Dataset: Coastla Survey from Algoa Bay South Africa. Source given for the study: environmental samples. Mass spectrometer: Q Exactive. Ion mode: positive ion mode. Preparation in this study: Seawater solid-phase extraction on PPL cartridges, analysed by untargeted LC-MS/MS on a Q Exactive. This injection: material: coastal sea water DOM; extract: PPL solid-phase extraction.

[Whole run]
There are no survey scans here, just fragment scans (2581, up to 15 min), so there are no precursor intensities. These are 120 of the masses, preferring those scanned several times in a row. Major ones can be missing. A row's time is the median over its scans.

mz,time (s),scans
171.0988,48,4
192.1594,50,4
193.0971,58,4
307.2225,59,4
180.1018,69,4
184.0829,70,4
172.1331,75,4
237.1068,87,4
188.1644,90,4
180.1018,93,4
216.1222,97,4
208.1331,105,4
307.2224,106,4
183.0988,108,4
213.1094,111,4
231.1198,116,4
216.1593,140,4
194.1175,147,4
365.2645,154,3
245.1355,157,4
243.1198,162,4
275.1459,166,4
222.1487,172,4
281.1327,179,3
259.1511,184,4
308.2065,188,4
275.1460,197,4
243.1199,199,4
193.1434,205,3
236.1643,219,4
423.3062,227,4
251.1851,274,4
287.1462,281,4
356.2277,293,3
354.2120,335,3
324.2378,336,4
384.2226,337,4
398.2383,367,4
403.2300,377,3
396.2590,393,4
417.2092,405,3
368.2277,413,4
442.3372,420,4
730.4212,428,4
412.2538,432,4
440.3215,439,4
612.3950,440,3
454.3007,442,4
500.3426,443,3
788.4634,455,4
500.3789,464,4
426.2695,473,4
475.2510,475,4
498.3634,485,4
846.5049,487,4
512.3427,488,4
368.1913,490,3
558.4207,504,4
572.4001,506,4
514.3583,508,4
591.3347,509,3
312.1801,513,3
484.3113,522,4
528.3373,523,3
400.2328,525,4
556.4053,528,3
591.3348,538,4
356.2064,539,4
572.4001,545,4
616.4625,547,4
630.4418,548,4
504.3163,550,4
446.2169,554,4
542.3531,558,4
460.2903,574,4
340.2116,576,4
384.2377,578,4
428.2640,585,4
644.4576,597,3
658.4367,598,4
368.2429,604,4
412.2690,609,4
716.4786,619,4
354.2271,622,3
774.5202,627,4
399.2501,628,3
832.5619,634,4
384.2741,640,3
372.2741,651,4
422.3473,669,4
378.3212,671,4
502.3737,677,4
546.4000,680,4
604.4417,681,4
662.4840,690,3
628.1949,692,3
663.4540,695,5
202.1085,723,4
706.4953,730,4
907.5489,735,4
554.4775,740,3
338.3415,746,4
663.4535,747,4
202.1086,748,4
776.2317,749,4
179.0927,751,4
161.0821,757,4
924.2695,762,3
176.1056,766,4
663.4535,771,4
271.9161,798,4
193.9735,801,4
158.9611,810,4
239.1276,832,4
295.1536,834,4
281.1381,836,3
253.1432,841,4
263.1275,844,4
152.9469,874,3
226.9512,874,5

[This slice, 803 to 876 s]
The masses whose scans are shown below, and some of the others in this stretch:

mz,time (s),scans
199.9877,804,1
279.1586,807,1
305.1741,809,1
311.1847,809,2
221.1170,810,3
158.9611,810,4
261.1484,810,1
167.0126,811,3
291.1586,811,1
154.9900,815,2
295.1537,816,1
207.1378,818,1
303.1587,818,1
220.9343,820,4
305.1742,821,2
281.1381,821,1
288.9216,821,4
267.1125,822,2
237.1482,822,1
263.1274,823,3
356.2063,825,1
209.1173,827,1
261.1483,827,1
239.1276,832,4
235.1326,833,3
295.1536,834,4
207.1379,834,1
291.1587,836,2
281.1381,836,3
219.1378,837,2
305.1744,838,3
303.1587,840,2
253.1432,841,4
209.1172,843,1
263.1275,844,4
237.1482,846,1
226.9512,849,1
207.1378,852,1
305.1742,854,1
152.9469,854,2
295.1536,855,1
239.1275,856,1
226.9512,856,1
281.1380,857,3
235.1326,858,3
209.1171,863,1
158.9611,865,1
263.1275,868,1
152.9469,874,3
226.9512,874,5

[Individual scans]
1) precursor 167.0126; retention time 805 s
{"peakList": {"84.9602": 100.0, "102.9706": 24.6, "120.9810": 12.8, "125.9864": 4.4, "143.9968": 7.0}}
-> Reads as inorganic or metal-containing ion.

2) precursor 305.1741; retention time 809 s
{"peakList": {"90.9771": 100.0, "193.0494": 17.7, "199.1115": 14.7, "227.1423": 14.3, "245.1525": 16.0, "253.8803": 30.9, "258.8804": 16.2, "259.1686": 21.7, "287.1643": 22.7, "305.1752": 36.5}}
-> The ion is C18H25O4+.

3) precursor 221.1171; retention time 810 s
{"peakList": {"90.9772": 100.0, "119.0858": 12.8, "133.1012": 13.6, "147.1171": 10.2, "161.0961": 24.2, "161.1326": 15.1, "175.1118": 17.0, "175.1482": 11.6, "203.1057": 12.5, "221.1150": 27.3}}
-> The ion is C13H17O3+.

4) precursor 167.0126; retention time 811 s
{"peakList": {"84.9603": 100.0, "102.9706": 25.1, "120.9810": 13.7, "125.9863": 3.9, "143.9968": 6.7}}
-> Reads as inorganic or metal-containing ion.

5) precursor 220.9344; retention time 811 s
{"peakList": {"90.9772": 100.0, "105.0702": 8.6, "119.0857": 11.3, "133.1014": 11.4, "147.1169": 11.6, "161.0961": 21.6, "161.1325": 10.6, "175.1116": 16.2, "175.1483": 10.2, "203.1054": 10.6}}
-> No annotation.

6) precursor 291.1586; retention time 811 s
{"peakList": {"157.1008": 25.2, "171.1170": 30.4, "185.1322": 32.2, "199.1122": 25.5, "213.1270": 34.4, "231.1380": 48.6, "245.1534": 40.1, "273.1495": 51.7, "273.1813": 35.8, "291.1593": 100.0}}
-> Level 3: related to the [M+H-H2O]+ ion of artemisinin, CC1CCC2C(C)C(=O)OC3OC4(C)CCC1C32OO4, with +C2H2 (+26.0157 Da). That gives C17H23O4+. The formula is firmer than the structure.
Assigned peaks: 157.1008 C12H13+ | 171.1170 C13H15+ | 185.1322 C14H17+ | 199.1122 C14H15O+ loss of C3H8O3 | 213.1270 C15H17O+ loss of C2H6O3 | 231.1380 C15H19O2+ loss of C2H4O2 | 245.1534 C16H21O2+ loss of CH2O2 | 273.1495 C17H21O3+ loss of H2O | 291.1593 C17H23O4+ (precursor)

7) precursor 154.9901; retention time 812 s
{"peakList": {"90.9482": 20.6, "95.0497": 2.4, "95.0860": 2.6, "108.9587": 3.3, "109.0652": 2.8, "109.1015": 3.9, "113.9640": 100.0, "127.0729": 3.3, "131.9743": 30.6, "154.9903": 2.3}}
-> Reads as iron adduct ion (FeC4H7N2O+).

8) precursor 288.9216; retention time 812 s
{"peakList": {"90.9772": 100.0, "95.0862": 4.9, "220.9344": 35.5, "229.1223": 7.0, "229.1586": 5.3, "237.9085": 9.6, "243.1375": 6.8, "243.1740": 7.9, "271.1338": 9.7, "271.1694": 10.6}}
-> Reads as inorganic or metal-containing ion. A better scan would help confirm this.

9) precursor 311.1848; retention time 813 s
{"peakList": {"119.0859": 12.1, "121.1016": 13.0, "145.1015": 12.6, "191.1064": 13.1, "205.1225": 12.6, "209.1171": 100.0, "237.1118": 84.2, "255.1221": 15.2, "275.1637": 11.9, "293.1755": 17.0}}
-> The ion is C17H27O5+. A better scan would help confirm this.
Assigned peaks: 119.0859 C9H11+ | 121.1016 C9H13+ | 145.1015 C11H13+ | 191.1064 C12H15O2+ | 205.1225 C13H17O2+ | 209.1171 C12H17O3+ | 237.1118 C13H17O4+ loss of C4H10O | 255.1221 C13H19O5+ loss of C4H8 | 275.1637 C17H23O3+ loss of 2 H2O | 293.1755 C17H25O4+ loss of H2O

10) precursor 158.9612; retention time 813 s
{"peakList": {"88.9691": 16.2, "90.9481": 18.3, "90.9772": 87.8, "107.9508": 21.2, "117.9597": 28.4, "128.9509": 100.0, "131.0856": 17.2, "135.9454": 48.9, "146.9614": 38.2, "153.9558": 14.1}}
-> Reads as inorganic or metal-containing ion.

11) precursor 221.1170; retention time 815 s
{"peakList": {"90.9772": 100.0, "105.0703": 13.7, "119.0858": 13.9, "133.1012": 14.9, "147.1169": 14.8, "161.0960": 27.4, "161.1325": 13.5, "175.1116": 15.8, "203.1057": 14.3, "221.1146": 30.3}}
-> The ion is C13H17O3+.

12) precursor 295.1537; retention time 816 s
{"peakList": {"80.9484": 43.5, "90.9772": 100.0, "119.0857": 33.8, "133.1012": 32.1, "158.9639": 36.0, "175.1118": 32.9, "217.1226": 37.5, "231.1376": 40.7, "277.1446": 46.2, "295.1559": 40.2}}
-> C16H23O5+; most likely C16H22O5 as [M+H]+. No structure assigned.
Assigned peaks: 119.0857 C9H11+ | 133.1012 C10H13+ | 175.1118 C12H15O+ | 217.1226 C14H17O2+ loss of C2H6O3 | 231.1376 C15H19O2+ loss of CH2O2 + H2O | 295.1559 C16H23O5+ (precursor)

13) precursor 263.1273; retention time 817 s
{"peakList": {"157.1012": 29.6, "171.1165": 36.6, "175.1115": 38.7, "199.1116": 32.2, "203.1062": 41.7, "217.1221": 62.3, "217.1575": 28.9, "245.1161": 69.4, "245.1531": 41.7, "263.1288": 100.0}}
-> The ion is C15H19O4+.
Assigned peaks: 157.1012 C12H13+ | 171.1165 C13H15+ loss of C2H4O4 | 175.1115 C12H15O+ loss of C3H4O3 | 199.1116 C14H15O+ loss of CH2O2 + H2O | 203.1062 C13H15O2+ loss of C2H4O2 | 217.1221 C14H17O2+ loss of CH2O2 | 263.1288 C15H19O4+ (precursor)

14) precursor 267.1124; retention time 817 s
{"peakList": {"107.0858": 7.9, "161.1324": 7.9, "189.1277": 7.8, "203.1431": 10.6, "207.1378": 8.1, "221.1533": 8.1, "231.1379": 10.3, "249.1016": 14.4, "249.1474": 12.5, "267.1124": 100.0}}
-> Precursor loses H2O to 249.1016. By mass alone: 107.0858 C8H11+.

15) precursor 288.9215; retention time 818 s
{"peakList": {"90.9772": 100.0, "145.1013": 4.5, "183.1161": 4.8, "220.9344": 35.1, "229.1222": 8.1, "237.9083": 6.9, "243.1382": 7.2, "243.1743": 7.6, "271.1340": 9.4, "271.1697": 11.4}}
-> Reads as inorganic or metal-containing ion. A better scan would help confirm this.

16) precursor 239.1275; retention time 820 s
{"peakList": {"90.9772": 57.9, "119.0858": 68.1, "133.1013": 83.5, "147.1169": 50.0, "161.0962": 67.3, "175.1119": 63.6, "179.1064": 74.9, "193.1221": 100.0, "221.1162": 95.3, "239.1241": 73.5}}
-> Precursor loses H2O to 221.1162, CH2O2 to 193.1221, C2H4O2 to 179.1064, CH2O2 + H2O to 175.1119. By mass alone: 147.1169 C11H15+, 133.1013 C10H13+, 119.0858 C9H11+.

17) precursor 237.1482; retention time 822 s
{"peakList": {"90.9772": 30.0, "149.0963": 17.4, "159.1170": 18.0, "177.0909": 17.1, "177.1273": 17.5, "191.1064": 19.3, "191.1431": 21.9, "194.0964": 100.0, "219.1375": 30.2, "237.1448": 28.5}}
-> C14H21O3+; most likely C14H20O3 as [M+H]+. No structure assigned.
Assigned peaks: 149.0963 C10H13O+ loss of C4H8O2 | 159.1170 C12H15+ loss of C2H6O3 | 177.0909 C11H13O2+ loss of C3H8O | 177.1273 C12H17O+ loss of C2H4O2 | 191.1064 C12H15O2+ loss of C2H6O | 191.1431 C13H19O+ loss of CH2O2 | 219.1375 C14H19O2+ loss of H2O

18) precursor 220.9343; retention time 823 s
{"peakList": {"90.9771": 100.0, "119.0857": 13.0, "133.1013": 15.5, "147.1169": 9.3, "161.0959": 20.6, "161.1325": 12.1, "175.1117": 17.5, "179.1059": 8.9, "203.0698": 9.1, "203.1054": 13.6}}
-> Unassigned.

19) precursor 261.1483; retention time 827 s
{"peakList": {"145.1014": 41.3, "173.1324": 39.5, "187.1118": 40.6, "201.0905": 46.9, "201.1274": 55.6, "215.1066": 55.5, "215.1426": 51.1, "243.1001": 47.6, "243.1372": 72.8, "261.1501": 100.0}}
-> The ion is C16H21O3+.
Assigned peaks: 145.1014 C11H13+ | 173.1324 C13H17+ loss of C3H4O3 | 187.1118 C13H15O+ loss of C3H6O2 | 201.0905 C13H13O2+ loss of C3H8O | 201.1274 C14H17O+ loss of C2H4O2 | 215.1066 C14H15O2+ loss of C2H6O | 215.1426 C15H19O+ loss of CH2O2 | 243.1372 C16H19O2+ loss of H2O | 261.1501 C16H21O3+ (precursor)

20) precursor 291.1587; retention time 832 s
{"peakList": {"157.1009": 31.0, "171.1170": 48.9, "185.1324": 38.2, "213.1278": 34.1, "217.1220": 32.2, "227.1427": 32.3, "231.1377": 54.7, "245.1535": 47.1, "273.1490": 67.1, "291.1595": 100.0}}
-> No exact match. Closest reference: artemisinin, CC1CCC2C(C)C(=O)OC3OC4(C)CCC1C32OO4 ([M+H-H2O]+ 265.1434), shifted by +26.0157 (+C2H2). That gives C17H23O4+. Probably C2H2 more (two carbons and a double bond); the site is not known. The formula is firmer than the structure.
Assigned peaks: 157.1009 C12H13+ | 171.1170 C13H15+ | 185.1324 C14H17+ | 213.1278 C15H17O+ loss of C2H6O3 | 217.1220 C14H17O2+ loss of C3H6O2 | 227.1427 C16H19O+ loss of CH2O2 + H2O | 231.1377 C15H19O2+ loss of C2H4O2 | 245.1535 C16H21O2+ loss of CH2O2 | 273.1490 C17H21O3+ loss of H2O | 291.1595 C17H23O4+ (precursor)

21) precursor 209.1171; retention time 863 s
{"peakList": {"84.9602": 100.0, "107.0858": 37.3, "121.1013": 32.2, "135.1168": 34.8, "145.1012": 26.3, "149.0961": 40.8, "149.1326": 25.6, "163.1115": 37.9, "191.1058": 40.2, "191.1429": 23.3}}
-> The ion is C12H17O3+.
Assigned peaks: 107.0858 C8H11+ | 121.1013 C9H13+ loss of C3H4O3 | 135.1168 C10H15+ loss of C2H2O3 | 145.1012 C11H13+ loss of CH2O2 + H2O | 149.0961 C10H13O+ loss of C2H4O2 | 163.1115 C11H15O+ loss of CH2O2 | 191.1058 C12H15O2+ loss of H2O

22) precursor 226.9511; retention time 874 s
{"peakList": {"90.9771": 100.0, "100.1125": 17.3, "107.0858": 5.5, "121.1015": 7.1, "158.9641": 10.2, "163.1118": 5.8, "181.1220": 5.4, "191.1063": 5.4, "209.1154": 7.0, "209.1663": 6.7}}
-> Reads as salt cluster ion. A better scan would help confirm this.

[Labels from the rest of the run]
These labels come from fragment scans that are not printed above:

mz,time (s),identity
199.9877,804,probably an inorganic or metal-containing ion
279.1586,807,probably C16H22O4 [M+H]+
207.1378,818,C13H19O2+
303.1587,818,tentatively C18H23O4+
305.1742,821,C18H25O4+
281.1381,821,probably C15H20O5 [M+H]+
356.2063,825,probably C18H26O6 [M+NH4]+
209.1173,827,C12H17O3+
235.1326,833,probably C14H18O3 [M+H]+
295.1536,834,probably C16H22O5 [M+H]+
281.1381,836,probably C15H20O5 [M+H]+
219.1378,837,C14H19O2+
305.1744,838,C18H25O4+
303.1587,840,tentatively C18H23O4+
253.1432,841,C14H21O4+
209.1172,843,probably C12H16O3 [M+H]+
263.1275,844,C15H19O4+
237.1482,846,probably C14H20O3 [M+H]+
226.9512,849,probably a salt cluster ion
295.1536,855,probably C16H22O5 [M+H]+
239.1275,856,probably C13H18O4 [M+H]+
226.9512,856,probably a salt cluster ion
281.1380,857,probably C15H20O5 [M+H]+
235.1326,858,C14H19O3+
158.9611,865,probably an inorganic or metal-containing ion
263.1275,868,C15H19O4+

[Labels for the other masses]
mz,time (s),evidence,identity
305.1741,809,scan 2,probably C18H25O4+
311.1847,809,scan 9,probably C17H27O5+
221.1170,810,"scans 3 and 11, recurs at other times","probably C13H17O3+ (perhaps background, or a peak's tail)"
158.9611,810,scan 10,probably an inorganic or metal-containing ion
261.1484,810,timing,probably [M+H-H2O]+ of the molecule that gives 279.1586 (C16H22O4)
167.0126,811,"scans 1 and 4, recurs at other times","probably an inorganic or metal-containing ion (perhaps background, or a peak's tail)"
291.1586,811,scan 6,C17H23O4+
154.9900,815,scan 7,probably an iron adduct ion
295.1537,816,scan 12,probably C16H22O5 [M+H]+
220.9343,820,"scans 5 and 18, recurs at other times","unknown (perhaps background, or a peak's tail)"
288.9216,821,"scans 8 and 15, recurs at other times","probably an inorganic or metal-containing ion (perhaps background, or a peak's tail)"
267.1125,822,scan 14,unknown
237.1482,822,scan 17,probably C14H20O3 [M+H]+
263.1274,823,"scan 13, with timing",probably [M+H-H2O]+ of the molecule that gives 281.1381 (C15H20O5)
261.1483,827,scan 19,C16H21O3+
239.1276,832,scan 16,unknown
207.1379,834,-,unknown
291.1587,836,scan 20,C17H23O4+
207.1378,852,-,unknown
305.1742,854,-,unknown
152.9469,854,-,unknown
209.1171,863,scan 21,C12H17O3+
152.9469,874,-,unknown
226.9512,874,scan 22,probably a salt cluster ion

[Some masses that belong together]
- At 807 s, 2 masses probably come from one molecule, C16H22O4: 279.1586 [M+H]+ and 261.1484 [M+H-H2O]+.
- At 821 s, 2 masses probably come from one molecule, C15H20O5: 281.1381 [M+H]+ and 263.1274 [M+H-H2O]+.